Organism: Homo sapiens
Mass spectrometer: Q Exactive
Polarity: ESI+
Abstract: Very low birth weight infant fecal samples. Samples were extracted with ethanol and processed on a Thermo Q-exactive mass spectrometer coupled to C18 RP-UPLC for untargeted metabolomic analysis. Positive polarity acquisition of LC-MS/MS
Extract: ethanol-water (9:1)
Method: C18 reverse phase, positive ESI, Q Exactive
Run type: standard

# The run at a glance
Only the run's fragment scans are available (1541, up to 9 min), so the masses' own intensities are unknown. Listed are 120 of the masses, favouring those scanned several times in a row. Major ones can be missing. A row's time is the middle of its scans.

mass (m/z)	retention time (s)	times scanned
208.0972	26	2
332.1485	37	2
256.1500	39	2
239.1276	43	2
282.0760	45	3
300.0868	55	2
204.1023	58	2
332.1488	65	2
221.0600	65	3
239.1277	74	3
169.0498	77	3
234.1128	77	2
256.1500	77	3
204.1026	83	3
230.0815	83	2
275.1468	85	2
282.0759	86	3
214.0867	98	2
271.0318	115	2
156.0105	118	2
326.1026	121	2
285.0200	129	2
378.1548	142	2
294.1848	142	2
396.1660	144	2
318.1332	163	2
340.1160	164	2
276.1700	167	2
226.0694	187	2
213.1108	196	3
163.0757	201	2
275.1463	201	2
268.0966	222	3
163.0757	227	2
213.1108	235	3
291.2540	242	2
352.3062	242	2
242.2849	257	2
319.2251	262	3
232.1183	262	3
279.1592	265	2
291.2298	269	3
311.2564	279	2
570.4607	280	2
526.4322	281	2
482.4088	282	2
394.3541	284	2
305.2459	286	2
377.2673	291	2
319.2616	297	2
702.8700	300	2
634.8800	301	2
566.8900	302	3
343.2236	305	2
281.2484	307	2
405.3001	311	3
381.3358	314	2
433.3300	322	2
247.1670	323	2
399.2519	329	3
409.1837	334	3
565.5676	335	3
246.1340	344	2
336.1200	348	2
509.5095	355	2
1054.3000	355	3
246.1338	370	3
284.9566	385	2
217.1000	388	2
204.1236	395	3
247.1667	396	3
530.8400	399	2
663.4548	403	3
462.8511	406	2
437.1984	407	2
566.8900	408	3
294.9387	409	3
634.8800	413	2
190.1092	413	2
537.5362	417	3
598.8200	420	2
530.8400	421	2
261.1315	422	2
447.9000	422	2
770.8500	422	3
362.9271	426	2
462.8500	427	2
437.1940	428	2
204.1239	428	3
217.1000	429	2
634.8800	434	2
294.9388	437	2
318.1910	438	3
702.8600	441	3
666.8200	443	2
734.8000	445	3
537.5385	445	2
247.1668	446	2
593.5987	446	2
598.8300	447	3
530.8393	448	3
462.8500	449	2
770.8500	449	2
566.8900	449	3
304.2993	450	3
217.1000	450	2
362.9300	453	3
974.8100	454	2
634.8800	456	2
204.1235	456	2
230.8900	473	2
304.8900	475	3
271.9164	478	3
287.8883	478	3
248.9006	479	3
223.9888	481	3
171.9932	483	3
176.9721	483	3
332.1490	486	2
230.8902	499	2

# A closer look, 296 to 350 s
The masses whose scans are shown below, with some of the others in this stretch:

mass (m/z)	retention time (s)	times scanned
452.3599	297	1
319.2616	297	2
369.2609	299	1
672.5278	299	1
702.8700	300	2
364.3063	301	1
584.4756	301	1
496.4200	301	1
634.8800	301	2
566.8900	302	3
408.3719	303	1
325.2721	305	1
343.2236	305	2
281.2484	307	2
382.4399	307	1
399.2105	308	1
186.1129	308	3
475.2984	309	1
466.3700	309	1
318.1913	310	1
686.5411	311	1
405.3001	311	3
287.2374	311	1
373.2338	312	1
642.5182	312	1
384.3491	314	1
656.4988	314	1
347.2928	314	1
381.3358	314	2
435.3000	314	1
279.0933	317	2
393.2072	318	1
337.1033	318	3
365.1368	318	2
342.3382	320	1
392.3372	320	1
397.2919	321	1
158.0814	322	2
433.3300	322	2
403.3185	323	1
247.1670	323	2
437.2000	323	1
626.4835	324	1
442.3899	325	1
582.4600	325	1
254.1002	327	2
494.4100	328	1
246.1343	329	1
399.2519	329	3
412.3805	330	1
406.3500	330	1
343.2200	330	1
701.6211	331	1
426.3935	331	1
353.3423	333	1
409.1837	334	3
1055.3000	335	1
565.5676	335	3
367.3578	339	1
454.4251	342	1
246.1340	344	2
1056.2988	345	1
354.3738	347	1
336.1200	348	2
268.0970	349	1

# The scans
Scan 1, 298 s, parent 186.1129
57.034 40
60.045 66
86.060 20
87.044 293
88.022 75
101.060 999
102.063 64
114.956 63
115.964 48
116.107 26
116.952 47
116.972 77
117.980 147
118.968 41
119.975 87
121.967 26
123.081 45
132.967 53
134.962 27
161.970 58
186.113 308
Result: Best ion formula, uncertain: C9H16NO3+. Estimated probability 0.63.
Peak assignments:
  m/z 186.113 C9H16NO3+ precursor
  m/z 123.081 C8H11O+ (loss of CH5NO2)
  m/z 101.060 C5H9O2+ (loss of C4H7NO)
  m/z 87.044 C4H7O2+ (loss of C5H9NO)
  m/z 60.045 C2H6NO+
  m/z 57.034 C3H5O+

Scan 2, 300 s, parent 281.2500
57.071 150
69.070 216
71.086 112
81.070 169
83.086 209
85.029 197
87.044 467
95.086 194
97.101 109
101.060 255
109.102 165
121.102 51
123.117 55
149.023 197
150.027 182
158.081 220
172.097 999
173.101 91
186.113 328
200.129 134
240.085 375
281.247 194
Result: Small ions: 121.102 C9H13+, 97.101 C7H13+, 87.044 C4H7O2+, 83.086 C6H11+, 71.086 C5H11+, 69.070 C5H9+, 57.071 C4H9+.

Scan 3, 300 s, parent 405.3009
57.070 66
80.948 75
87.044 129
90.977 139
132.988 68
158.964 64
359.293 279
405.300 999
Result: Best ion formula, uncertain: C25H41O4+. Estimated probability 0.68.
Peak assignments:
  m/z 405.300 C25H41O4+ precursor
  m/z 359.293 C24H39O2+ (loss of CH2O2)
  m/z 87.044 C4H7O2+
  m/z 57.070 C4H9+

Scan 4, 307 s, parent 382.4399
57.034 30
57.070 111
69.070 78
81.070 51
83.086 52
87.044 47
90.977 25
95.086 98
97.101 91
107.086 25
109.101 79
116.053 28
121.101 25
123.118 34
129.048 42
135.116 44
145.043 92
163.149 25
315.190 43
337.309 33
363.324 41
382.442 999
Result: Best ion formula, uncertain: C26H56N+.

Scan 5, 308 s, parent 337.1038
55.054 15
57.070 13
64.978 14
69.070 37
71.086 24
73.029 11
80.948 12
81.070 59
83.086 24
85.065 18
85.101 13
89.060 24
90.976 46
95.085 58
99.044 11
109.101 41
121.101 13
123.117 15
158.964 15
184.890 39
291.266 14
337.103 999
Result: C18H18NaO5+; most likely C18H18O5 as [M+Na]+. No structure assigned. This scan alone may not settle the call. Estimated probability 0.79.
Peak assignments:
  m/z 337.103 C18H18NaO5+ precursor
  m/z 121.101 C9H13+
  m/z 109.101 C8H13+
  m/z 99.044 C5H7O2+
  m/z 95.085 C7H11+
  m/z 85.101 C6H13+
  m/z 85.065 C5H9O+
  m/z 83.086 C6H11+
  m/z 81.070 C6H9+
  m/z 73.029 C3H5O2+
  m/z 71.086 C5H11+
  m/z 69.070 C5H9+
  m/z 57.070 C4H9+
  m/z 55.054 C4H7+

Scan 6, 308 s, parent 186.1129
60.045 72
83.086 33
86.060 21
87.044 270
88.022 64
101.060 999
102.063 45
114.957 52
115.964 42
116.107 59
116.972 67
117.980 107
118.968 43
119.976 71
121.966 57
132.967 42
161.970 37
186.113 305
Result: Best ion formula, uncertain: C9H16NO3+. Estimated probability 0.63.
Peak assignments:
  m/z 186.113 C9H16NO3+ precursor
  m/z 116.107 C6H14NO+ (loss of C3H2O2)
  m/z 101.060 C5H9O2+ (loss of C4H7NO)
  m/z 87.044 C4H7O2+ (loss of C5H9NO)
  m/z 60.045 C2H6NO+

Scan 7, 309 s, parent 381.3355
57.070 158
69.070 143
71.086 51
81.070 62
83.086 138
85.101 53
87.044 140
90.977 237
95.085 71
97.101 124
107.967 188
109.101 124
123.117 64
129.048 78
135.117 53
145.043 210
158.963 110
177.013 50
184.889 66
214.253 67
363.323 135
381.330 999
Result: Neutral losses: H2O to 363.323. Small ions: 97.101 C7H13+, 87.044 C4H7O2+, 85.101 C6H13+, 83.086 C6H11+, 71.086 C5H11+, 69.070 C5H9+, 57.070 C4H9+.

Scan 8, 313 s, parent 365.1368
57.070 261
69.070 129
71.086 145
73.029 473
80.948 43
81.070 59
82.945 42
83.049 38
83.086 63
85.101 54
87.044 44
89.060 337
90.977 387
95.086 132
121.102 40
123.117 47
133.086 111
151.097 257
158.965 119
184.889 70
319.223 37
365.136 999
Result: Tentatively Di(propylene glycol) dibenzoate, CC(COCC(C)OC(=O)c1ccccc1)OC(=O)c1ccccc1 or a related isomer (C20H22O5, [M+Na]+). This ion alone may not settle the call. Estimated probability 0.55.
Peak assignments:
  m/z 365.136 C20H22NaO5+ precursor
  m/z 151.097 C6H15O4+
  m/z 123.117 C9H15+
  m/z 121.102 C9H13+
  m/z 95.086 C7H11+
  m/z 87.044 C4H7O2+
  m/z 85.101 C6H13+
  m/z 83.086 C6H11+
  m/z 83.049 C5H7O+
  m/z 81.070 C6H9+
  m/z 73.029 C3H5O2+
  m/z 71.086 C5H11+
  m/z 69.070 C5H9+
  m/z 57.070 C4H9+

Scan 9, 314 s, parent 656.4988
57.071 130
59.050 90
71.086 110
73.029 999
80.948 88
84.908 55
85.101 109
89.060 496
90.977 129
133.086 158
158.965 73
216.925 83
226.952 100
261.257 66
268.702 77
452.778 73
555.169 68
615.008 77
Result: C33H70NO11+; most likely C33H66O11 as [M+NH4]+. No structure assigned. Estimated probability 0.89.
Possible structures for C33H66O11 [M+NH4]+ (probability):
  CCCCCCCCCCCCCOCCOCCOCCOCCOCCOCCOCCOCCOCCC(=O)OC, p=5%
  CCCCCCCCCCCCCOCCOCCOCCOCCOCCOCCOCCOCCOCCOC(C)=O, p=5%
  CCCCCCCCCCOCCOCCOCCOCCOCCOCCOCCOCCOCCC(=O)OC(C)(C)C, p=3%
  none of these, p=87%
Peak assignments:
  m/z 261.257 C19H33+
  m/z 133.086 C6H13O3+
  m/z 89.060 C4H9O2+
  m/z 85.101 C6H13+
  m/z 73.029 C3H5O2+
  m/z 71.086 C5H11+
  m/z 59.050 C3H7O+
  m/z 57.071 C4H9+

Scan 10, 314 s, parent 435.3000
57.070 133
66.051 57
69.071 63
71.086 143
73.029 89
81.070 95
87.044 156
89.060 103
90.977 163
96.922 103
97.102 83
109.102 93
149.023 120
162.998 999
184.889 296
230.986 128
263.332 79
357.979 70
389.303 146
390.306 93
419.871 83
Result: Small ions: 109.102 C8H13+, 97.102 C7H13+, 89.060 C4H9O2+, 87.044 C4H7O2+, 73.029 C3H5O2+, 71.086 C5H11+, 69.071 C5H9+, 57.070 C4H9+.

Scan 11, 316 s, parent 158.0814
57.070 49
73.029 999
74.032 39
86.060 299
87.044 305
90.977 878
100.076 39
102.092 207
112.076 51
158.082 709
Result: Best ion formula, uncertain: C7H12NO3+. Estimated probability 0.81.
Peak assignments:
  m/z 158.082 C7H12NO3+ precursor
  m/z 112.076 C6H10NO+ (loss of CH2O2)
  m/z 102.092 C5H12NO+ (loss of C2O2)
  m/z 87.044 C4H7O2+ (loss of C3H5NO)
  m/z 86.060 C4H8NO+ (loss of C3H4O2)
  m/z 73.029 C3H5O2+ (loss of C4H7NO)
  m/z 57.070 C4H9+

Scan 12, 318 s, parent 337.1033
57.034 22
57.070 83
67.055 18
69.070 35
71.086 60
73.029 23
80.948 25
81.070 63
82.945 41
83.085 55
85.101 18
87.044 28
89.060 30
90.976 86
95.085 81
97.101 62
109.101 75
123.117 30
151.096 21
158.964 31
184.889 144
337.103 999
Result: C18H18NaO5+; most likely C18H18O5 as [M+Na]+. No structure assigned. This scan alone may not settle the call. Estimated probability 0.74.
Peak assignments:
  m/z 337.103 C18H18NaO5+ precursor
  m/z 109.101 C8H13+
  m/z 97.101 C7H13+
  m/z 95.085 C7H11+
  m/z 87.044 C4H7O2+
  m/z 85.101 C6H13+
  m/z 83.085 C6H11+
  m/z 81.070 C6H9+
  m/z 73.029 C3H5O2+
  m/z 71.086 C5H11+
  m/z 69.070 C5H9+
  m/z 67.055 C5H7+
  m/z 57.070 C4H9+
  m/z 57.034 C3H5O+

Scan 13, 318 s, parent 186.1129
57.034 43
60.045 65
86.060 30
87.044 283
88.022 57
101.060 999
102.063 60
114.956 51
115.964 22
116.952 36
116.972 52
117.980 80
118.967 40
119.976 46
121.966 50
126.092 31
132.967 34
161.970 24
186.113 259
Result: Best ion formula, uncertain: C9H16NO3+. Estimated probability 0.63.
Peak assignments:
  m/z 186.113 C9H16NO3+ precursor
  m/z 101.060 C5H9O2+ (loss of C4H7NO)
  m/z 87.044 C4H7O2+ (loss of C5H9NO)
  m/z 60.045 C2H6NO+
  m/z 57.034 C3H5O+

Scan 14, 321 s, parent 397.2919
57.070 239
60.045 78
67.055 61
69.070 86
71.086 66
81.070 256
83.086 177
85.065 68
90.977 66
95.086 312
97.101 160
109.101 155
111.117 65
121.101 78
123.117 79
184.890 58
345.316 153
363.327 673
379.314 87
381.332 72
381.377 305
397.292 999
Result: C21H42NaO5+; most likely C21H42O5 as [M+Na]+. No structure assigned. This ion alone may not settle the call. Estimated probability 0.70.
Peak assignments:
  m/z 397.292 C21H42NaO5+ precursor
  m/z 123.117 C9H15+
  m/z 121.101 C9H13+
  m/z 111.117 C8H15+
  m/z 109.101 C8H13+
  m/z 97.101 C7H13+
  m/z 95.086 C7H11+
  m/z 85.065 C5H9O+
  m/z 83.086 C6H11+
  m/z 81.070 C6H9+
  m/z 71.086 C5H11+
  m/z 69.070 C5H9+
  m/z 67.055 C5H7+
  m/z 57.070 C4H9+

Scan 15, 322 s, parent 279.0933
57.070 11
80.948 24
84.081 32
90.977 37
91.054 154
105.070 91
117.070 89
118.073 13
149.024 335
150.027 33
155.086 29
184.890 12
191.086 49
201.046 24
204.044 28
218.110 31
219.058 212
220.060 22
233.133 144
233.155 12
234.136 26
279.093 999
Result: Best ion formula, uncertain: C18H16OP+.

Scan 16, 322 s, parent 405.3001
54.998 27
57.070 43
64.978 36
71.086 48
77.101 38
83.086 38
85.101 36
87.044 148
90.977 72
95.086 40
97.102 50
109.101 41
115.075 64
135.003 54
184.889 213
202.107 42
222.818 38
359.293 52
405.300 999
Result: Best ion formula, uncertain: C25H41O4+. This scan alone may not settle the call. Estimated probability 0.71.
Possible structures for C25H40O4 [M+H]+ (probability):
  CC(=O)OC1CCC2C3CCC4CC(C5(C)OCCO5)CCC4(C)C3CCC12C, p=22%
  CC1C(C)C2CC1C1C3CC(CCCCCCC(=O)OCC4OCCO4)C(C3)C21, p=3%
  CC1(C2CCC3C4CCC5CC(CC(=O)O)CCC5(C)C4CCC32C)OCCO1, p=3%
  CC1C(C)C2CC1C1C3CC(CCCCCCC(=O)OCC4COCO4)C(C3)C21, p=3%
  none of these, p=69%
Peak assignments:
  m/z 405.300 C25H41O4+ precursor
  m/z 359.293 C24H39O2+ (loss of CH2O2)
  m/z 115.075 C6H11O2+
  m/z 109.101 C8H13+
  m/z 97.102 C7H13+
  m/z 95.086 C7H11+
  m/z 87.044 C4H7O2+
  m/z 85.101 C6H13+
  m/z 83.086 C6H11+
  m/z 71.086 C5H11+
  m/z 57.070 C4H9+

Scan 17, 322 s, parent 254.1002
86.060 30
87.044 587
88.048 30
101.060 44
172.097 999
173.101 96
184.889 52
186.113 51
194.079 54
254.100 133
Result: [M+Na]+ of C10H17NO5; best candidate, uncertain: 2-[acetyl(2-acetyloxyethyl)amino]ethyl acetate, CC(=O)OCCN(CCOC(C)=O)C(C)=O. Estimated probability 0.65. Likely class: Carboxylic acids and derivatives.
Possible structures for C10H17NO5 [M+Na]+ (probability):
  2-[acetyl(2-acetyloxyethyl)amino]ethyl acetate, CC(=O)OCCN(CCOC(C)=O)C(C)=O, p=65%
  none of these, p=35%
Peak assignments:
  m/z 254.100 C10H17NNaO5+ precursor
  m/z 194.079 C8H13NNaO3+ (loss of C2H4O2)
  m/z 186.113 C9H16NO3+ (loss of CHNaO2)
  m/z 172.097 C8H14NO3+ (loss of C2H3NaO2)
  m/z 101.060 C5H9O2+
  m/z 87.044 C4H7O2+

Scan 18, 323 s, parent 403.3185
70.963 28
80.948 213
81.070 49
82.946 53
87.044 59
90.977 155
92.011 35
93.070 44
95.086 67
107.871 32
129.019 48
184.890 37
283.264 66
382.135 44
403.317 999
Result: Small ions: 87.044 C4H7O2+, 81.070 C6H9+.

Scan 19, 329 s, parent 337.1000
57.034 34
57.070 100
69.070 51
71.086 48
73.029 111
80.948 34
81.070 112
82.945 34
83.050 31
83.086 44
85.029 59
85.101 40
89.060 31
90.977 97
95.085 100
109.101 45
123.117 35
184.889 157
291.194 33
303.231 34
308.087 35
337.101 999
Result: Small ions: 89.060 C4H9O2+, 85.101 C6H13+, 83.086 C6H11+, 73.029 C3H5O2+, 71.086 C5H11+, 69.070 C5H9+, 57.070 C4H9+, 57.034 C3H5O+. Possible markers: 89.060 (polyethylene glycol unit).

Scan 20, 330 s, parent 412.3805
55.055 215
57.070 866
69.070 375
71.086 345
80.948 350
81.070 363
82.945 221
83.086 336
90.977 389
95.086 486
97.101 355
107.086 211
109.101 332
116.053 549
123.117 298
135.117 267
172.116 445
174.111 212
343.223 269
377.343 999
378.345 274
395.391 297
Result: Best ion formula, uncertain: C25H50NO3+. Estimated probability 0.79.
Peak assignments:
  m/z 377.343 C25H45O2+ (loss of H2O + NH3)
  m/z 174.111 C8H16NO3+
  m/z 135.117 C10H15+
  m/z 123.117 C9H15+
  m/z 109.101 C8H13+
  m/z 107.086 C8H11+
  m/z 97.101 C7H13+
  m/z 95.086 C7H11+
  m/z 83.086 C6H11+
  m/z 81.070 C6H9+
  m/z 71.086 C5H11+
  m/z 69.070 C5H9+
  m/z 57.070 C4H9+
  m/z 55.055 C4H7+

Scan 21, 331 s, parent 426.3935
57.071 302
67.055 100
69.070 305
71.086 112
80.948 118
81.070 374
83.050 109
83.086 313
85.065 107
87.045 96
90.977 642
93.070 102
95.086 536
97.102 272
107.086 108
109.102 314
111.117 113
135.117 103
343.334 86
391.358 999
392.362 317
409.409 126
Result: Neutral losses: H2O + NH3 to 391.358. Small ions: 111.117 C8H15+, 97.102 C7H13+, 87.045 C4H7O2+, 83.086 C6H11+, 81.070 C6H9+, 71.086 C5H11+, 69.070 C5H9+, 67.055 C5H7+, 57.071 C4H9+.

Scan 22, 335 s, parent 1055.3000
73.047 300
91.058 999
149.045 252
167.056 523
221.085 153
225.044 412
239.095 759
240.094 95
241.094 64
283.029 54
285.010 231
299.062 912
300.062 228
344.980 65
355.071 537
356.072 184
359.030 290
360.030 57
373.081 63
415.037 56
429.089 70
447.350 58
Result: Likely siloxane background ion. Estimated probability 0.95.

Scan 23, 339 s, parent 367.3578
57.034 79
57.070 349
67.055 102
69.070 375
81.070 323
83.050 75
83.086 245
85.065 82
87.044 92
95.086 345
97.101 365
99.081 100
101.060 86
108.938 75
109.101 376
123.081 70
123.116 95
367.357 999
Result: C24H47O2+; most likely C24H46O2 as [M+H]+. No structure assigned. Estimated probability 0.78.
Possible structures for C24H46O2 [M+H]+ (probability):
  tetracosane-11,13-dione, CCCCCCCCCCCC(=O)CC(=O)CCCCCCCCCC, p=10%
  CCCCCCCCCCCCCCCCCCCCC(=O)CC(C)=O (in silico), p=8%
  5,7-Tetracosanedione, CCCCCCCCCCCCCCCCCC(=O)CC(=O)CCCC, p=5%
  7,9-Tetracosanedione, CCCCCCCCCCCCCCCC(=O)CC(=O)CCCCCC, p=4%
  none of these, p=73%
Peak assignments:
  m/z 367.357 C24H47O2+ precursor
  m/z 123.116 C9H15+
  m/z 123.081 C8H11O+
  m/z 109.101 C8H13+
  m/z 101.060 C5H9O2+
  m/z 99.081 C6H11O+
  m/z 97.101 C7H13+
  m/z 95.086 C7H11+
  m/z 87.044 C4H7O2+
  m/z 85.065 C5H9O+
  m/z 83.086 C6H11+
  m/z 83.050 C5H7O+
  m/z 81.070 C6H9+
  m/z 69.070 C5H9+
  m/z 67.055 C5H7+
  m/z 57.070 C4H9+
  m/z 57.034 C3H5O+

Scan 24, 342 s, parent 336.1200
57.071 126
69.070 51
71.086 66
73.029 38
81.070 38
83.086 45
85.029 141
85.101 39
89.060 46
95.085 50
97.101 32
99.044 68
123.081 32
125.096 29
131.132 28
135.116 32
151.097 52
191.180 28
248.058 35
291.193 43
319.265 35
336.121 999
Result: Likely Coumarin 314, CCOC(=O)c1cc2cc3c4c(c2oc1=O)CCCN4CCC3 (C18H19NO4, [M+Na]+). Estimated probability 0.88. Likely class: Coumarins and derivatives. This ion alone may not settle the call.
Peak assignments:
  m/z 336.121 C18H19NNaO4+ precursor
  m/z 135.116 C10H15+
  m/z 125.096 C8H13O+
  m/z 123.081 C8H11O+
  m/z 99.044 C5H7O2+
  m/z 97.101 C7H13+
  m/z 95.085 C7H11+
  m/z 85.101 C6H13+
  m/z 85.029 C4H5O2+
  m/z 83.086 C6H11+
  m/z 81.070 C6H9+
  m/z 73.029 C3H5O2+
  m/z 71.086 C5H11+
  m/z 69.070 C5H9+
  m/z 57.071 C4H9+

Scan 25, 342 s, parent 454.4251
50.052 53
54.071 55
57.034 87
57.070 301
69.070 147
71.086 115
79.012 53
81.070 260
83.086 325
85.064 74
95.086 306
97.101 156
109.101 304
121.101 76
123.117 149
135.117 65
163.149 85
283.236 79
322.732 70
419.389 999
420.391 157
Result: The ion is C28H56NO3+. This scan alone may not settle the call. Estimated probability 0.92.
Peak assignments:
  m/z 419.389 C28H51O2+ (loss of H2O + NH3)
  m/z 163.149 C12H19+
  m/z 135.117 C10H15+
  m/z 123.117 C9H15+
  m/z 121.101 C9H13+
  m/z 109.101 C8H13+
  m/z 97.101 C7H13+
  m/z 95.086 C7H11+
  m/z 85.064 C5H9O+
  m/z 83.086 C6H11+
  m/z 81.070 C6H9+
  m/z 71.086 C5H11+
  m/z 69.070 C5H9+
  m/z 57.070 C4H9+
  m/z 57.034 C3H5O+

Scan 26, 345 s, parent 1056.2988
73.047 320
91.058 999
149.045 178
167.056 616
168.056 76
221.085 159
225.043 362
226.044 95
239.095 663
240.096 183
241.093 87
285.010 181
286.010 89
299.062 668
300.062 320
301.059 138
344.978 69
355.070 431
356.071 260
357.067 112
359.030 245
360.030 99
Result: Likely siloxane background ion. Estimated probability 0.95.

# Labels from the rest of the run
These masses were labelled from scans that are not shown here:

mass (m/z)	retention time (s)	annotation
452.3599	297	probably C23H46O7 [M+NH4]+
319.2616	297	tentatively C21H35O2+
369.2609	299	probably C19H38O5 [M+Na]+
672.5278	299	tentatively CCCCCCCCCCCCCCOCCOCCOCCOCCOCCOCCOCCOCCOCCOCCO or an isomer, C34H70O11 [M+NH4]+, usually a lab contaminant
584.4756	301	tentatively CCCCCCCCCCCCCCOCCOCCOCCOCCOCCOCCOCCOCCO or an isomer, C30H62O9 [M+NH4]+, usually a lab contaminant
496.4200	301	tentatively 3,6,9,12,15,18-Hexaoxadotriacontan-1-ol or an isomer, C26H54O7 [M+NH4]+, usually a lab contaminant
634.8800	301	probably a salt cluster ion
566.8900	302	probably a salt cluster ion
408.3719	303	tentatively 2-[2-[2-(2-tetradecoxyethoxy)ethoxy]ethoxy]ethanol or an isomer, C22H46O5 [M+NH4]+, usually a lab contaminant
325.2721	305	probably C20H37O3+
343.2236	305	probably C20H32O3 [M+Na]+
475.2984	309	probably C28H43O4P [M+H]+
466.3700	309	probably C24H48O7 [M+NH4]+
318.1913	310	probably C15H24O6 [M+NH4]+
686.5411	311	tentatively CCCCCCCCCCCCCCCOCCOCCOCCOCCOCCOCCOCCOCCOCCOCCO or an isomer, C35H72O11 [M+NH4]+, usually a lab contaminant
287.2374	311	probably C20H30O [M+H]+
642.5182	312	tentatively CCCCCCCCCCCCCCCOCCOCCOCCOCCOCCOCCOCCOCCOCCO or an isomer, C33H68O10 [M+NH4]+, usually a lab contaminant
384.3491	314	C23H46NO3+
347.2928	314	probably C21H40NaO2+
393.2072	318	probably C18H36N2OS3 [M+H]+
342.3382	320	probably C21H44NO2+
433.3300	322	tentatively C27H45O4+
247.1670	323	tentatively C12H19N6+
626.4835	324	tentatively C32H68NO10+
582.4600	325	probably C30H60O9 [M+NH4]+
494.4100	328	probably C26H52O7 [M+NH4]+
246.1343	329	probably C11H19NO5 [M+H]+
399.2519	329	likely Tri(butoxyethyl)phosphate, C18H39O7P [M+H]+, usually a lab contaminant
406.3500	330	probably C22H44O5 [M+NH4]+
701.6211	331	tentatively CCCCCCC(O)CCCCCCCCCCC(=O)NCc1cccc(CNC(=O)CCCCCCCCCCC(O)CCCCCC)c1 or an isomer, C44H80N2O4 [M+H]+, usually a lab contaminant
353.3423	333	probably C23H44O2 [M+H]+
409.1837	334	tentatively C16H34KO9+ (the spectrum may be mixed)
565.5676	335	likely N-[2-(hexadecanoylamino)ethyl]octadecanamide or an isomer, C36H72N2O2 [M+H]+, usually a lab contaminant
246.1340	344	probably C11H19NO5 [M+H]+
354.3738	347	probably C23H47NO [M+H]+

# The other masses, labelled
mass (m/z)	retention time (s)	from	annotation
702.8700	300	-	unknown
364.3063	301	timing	probably [M+NH4]+ of the molecule that gives 369.2609 (C19H38O5)
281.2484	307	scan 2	unknown
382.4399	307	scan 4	tentatively C26H56N+
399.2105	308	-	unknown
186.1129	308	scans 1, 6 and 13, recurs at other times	tentatively C9H16NO3+ (perhaps background, or a peak's tail)
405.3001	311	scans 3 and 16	tentatively C25H41O4+
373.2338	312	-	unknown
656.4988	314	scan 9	probably C33H66O11 [M+NH4]+
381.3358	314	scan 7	unknown
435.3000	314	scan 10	unknown
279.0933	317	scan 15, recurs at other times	tentatively C18H16OP+ (perhaps background, or a peak's tail)
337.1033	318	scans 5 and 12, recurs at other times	probably C18H18O5 [M+Na]+ (perhaps background, or a peak's tail)
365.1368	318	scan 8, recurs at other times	tentatively Di(propylene glycol) dibenzoate or an isomer, C20H22O5 [M+Na]+, usually a lab contaminant (perhaps background, or a peak's tail)
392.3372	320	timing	probably [M+NH4]+ of the molecule that gives 397.2919 (C21H42O5)
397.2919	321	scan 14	probably C21H42O5 [M+Na]+
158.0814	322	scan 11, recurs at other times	tentatively C7H12NO3+ (perhaps background, or a peak's tail)
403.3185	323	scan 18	unknown
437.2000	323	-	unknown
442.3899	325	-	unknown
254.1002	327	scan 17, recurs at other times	tentatively 2-[acetyl(2-acetyloxyethyl)amino]ethyl acetate, C10H17NO5 [M+Na]+, usually a lab contaminant (perhaps background, or a peak's tail)
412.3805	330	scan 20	tentatively C25H50NO3+
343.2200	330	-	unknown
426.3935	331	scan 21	unknown
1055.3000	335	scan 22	probably a siloxane background ion
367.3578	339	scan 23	probably C24H46O2 [M+H]+
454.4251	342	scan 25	probably C28H56NO3+
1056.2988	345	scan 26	probably a siloxane background ion
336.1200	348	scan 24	likely Coumarin 314, C18H19NO4 [M+Na]+, usually a lab contaminant
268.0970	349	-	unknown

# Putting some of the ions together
- At 299 s, 2 masses probably come from one molecule, C19H38O5: 369.2609 [M+Na]+ and 364.3063 [M+NH4]+.
- At 321 s, 2 masses probably come from one molecule, C21H42O5: 397.2919 [M+Na]+ and 392.3372 [M+NH4]+.